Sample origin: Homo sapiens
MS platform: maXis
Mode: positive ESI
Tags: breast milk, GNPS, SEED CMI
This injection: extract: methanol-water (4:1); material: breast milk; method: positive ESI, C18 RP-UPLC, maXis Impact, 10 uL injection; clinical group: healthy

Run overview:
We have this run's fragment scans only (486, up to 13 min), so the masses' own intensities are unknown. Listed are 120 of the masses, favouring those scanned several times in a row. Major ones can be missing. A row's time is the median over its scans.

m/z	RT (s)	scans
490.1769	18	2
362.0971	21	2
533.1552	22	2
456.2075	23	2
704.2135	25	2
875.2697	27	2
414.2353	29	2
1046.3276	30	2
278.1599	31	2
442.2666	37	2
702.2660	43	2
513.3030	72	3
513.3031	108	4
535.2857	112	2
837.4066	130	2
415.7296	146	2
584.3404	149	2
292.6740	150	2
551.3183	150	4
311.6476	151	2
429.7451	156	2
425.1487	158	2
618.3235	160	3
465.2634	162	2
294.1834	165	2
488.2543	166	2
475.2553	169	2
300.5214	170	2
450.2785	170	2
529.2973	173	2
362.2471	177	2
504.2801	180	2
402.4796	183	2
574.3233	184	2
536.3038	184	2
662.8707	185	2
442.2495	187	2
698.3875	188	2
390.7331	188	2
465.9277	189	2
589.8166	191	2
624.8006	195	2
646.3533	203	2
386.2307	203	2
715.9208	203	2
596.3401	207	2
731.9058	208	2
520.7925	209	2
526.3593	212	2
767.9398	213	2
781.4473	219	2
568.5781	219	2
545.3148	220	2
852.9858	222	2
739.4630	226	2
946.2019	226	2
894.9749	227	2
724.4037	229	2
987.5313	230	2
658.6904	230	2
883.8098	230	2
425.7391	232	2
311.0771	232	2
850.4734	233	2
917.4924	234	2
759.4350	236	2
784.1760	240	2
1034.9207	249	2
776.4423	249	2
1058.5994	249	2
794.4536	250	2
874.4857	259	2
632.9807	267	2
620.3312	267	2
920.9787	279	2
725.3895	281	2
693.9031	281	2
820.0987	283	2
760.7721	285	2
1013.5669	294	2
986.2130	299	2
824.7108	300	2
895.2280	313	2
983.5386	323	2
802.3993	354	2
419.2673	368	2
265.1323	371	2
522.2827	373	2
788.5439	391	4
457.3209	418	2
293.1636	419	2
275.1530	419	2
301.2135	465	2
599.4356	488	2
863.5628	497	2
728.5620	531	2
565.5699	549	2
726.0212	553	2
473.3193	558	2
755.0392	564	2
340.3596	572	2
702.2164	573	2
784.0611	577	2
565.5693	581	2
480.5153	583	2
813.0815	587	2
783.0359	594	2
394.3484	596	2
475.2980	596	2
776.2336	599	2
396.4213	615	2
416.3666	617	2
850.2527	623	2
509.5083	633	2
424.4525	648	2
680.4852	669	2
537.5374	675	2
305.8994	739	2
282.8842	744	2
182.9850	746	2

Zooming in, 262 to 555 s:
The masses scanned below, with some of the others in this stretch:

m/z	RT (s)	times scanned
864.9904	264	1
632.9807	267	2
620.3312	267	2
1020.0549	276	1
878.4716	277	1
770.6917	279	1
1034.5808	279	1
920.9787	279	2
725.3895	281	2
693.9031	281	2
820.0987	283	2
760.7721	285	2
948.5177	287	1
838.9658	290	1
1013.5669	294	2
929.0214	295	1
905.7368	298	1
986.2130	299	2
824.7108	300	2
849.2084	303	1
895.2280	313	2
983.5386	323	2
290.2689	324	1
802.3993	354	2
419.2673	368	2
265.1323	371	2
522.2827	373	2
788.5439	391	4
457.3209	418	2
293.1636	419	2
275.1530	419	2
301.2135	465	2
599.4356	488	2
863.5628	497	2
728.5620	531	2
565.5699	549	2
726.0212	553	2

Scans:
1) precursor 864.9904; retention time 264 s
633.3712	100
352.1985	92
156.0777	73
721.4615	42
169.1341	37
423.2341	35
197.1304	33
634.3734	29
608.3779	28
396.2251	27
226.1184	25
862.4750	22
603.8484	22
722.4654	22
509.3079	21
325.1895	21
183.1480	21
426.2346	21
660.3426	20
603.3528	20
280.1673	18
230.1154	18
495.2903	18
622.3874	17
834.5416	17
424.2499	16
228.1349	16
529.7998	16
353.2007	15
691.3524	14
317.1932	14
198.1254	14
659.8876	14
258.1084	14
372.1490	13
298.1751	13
Fragments with one fitting formula: 169.1341 C9H17N2O+.

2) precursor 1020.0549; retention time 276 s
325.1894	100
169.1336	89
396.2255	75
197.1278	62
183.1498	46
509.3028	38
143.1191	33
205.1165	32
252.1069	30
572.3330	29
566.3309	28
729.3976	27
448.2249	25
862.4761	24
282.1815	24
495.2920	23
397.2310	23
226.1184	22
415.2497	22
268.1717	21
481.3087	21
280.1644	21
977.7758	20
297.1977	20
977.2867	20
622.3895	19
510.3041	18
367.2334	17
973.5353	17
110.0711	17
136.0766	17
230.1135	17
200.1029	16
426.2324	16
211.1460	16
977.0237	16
Fragments with one fitting formula: 169.1336 C9H17N2O+, 110.0711 C5H8N3+. Commonly read as 110.0711 (histidine immonium), though other structures fit.

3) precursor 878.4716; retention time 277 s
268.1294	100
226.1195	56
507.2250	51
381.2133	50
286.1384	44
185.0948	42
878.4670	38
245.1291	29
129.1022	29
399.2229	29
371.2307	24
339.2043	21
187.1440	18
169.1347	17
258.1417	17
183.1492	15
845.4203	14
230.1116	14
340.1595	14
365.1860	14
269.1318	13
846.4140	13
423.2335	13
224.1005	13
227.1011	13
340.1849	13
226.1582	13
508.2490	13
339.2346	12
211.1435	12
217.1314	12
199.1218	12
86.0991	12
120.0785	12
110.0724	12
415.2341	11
Fragments with one fitting formula: 129.1022 C6H13N2O+.

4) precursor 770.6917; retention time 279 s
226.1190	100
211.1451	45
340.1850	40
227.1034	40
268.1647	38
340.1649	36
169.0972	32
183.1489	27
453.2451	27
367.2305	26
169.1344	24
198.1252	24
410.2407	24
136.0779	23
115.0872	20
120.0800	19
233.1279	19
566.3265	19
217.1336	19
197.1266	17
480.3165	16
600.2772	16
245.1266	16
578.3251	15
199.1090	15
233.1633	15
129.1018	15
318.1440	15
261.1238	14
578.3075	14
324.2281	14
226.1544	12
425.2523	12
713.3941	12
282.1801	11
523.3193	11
Fragments with one fitting formula: 169.1344 C9H17N2O+, 169.0972 C8H13N2O2+, 120.0800 C8H10N+, 115.0872 C5H11N2O+. Commonly read as 120.0800 (phenylalanine immonium), though other structures fit.

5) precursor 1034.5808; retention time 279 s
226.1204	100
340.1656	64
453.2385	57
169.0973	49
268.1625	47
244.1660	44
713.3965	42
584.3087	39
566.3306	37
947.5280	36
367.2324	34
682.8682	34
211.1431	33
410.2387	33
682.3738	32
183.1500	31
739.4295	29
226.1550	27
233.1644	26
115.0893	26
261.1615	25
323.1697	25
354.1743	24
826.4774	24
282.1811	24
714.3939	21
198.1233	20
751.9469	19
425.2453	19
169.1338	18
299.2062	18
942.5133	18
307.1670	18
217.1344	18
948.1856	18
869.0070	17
Fragments with one fitting formula: 169.1338 C9H17N2O+, 169.0973 C8H13N2O2+.

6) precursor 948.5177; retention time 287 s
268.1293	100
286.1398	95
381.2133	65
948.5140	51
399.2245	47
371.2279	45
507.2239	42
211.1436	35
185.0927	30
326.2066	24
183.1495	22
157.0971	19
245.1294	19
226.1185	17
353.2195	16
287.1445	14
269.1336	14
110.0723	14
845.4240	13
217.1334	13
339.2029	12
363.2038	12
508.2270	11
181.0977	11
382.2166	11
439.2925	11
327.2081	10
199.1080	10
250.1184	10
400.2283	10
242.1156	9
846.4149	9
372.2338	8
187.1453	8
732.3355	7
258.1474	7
Fragments with one fitting formula: 157.0971 C7H13N2O2+.

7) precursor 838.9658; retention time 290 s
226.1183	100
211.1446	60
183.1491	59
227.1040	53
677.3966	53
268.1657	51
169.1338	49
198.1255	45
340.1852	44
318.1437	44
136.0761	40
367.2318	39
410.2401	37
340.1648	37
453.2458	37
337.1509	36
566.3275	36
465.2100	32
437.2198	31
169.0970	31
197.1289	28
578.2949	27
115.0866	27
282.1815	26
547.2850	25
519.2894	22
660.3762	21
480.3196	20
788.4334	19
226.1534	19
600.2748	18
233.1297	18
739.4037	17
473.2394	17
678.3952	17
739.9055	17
Fragments with one fitting formula: 169.1338 C9H17N2O+, 136.0761 C8H10NO+, 115.0866 C5H11N2O+. Commonly read as 136.0761 (tyrosine immonium), though other structures fit.

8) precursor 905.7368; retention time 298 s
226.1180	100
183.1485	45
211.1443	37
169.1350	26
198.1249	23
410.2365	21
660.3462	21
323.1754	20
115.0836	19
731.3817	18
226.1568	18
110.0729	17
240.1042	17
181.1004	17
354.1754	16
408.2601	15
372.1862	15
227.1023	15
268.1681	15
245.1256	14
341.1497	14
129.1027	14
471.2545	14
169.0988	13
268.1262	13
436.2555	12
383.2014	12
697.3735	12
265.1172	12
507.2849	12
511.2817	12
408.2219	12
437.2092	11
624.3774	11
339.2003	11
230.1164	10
Fragments with one fitting formula: 129.1027 C6H13N2O+.

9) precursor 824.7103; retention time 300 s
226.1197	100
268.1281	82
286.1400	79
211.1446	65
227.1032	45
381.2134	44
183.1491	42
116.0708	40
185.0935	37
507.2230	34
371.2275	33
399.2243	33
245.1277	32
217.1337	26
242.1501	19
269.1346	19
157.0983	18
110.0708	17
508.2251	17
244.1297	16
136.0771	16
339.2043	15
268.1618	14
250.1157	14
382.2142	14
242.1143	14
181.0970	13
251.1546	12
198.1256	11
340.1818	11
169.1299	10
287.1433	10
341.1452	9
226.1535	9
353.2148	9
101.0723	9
Fragments with one fitting formula: 116.0708 C5H10NO2+, 110.0708 C5H8N3+. Commonly read as 110.0708 (histidine immonium), though other structures fit.

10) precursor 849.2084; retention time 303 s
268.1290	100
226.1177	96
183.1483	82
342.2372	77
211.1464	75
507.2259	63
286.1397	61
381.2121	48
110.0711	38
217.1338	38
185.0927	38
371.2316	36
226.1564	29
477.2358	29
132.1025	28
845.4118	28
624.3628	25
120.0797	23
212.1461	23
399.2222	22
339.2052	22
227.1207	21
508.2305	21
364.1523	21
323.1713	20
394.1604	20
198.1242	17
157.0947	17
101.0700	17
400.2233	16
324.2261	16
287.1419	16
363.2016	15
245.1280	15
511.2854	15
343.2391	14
Fragments with one fitting formula: 132.1025 C6H14NO2+, 110.0711 C5H8N3+. Commonly read as 110.0711 (histidine immonium), though other structures fit.

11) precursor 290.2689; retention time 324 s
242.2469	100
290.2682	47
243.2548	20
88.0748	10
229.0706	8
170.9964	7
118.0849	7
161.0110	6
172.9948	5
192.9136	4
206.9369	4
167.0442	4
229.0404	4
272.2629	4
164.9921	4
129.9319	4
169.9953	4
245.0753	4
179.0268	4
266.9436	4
Best ion formula, uncertain: C16H36NO3+. This scan alone may not settle the call. Confidence 0.83.
Annotated peaks:
  88.0748 C4H10NO+
  242.2469 C15H32NO+ (loss of CH4O2)
  290.2682 C16H36NO3+ (precursor)

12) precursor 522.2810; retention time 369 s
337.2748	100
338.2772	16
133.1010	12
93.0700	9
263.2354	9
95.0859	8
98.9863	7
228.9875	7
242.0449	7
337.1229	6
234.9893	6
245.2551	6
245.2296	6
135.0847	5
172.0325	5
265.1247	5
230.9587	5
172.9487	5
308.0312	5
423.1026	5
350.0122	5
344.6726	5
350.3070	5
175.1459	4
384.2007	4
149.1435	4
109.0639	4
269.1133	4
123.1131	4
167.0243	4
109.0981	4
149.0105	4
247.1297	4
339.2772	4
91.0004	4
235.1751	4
Best ion formula, uncertain: C24H45NO9P+. Confidence 0.67. Likely class: Glycerophospholipids.
Annotated peaks:
  93.0700 C7H9+
  95.0859 C7H11+
  109.0639 C7H9O+
  133.1010 C10H13+
  242.0449 C13H8NO4+
  337.2748 C21H37O3+
  350.3070 C22H40NO2+

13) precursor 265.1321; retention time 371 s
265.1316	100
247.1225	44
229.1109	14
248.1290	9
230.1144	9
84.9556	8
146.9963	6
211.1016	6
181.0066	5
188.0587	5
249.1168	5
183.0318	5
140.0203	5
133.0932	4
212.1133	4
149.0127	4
Losses from the precursor: H2O to 247.1225, 2 H2O to 229.1109, 3 H2O to 211.1016.

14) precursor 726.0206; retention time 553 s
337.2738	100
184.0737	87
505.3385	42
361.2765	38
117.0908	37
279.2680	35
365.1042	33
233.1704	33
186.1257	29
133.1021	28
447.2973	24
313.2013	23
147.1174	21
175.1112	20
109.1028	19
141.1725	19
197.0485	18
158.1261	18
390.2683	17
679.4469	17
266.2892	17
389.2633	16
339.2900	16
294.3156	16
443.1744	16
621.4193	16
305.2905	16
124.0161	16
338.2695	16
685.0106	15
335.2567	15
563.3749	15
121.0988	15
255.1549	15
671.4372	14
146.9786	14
Fragments with one fitting formula: 147.1174 C11H15+.

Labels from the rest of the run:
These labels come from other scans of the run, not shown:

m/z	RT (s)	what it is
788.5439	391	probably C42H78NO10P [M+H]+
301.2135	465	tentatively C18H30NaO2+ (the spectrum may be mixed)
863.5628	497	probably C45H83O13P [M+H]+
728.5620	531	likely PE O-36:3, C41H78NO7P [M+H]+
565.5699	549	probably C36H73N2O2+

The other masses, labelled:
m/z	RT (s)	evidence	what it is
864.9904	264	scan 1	unassigned
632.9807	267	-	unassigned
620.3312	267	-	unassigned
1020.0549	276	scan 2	unassigned
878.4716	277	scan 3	unassigned
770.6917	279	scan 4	unassigned
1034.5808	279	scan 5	unassigned
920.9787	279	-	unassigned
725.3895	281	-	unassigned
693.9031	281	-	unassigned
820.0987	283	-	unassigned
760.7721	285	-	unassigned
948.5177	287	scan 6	unassigned
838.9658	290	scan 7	unassigned
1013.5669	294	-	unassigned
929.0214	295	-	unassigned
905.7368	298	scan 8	unassigned
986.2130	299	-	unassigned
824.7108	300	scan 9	unassigned
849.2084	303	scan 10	unassigned
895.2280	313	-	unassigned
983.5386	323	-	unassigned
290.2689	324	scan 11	tentatively C16H36NO3+
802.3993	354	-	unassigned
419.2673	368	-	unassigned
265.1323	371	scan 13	unassigned
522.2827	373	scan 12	tentatively C24H45NO9P+
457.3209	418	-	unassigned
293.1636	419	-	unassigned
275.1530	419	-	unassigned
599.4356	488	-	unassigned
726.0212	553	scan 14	unassigned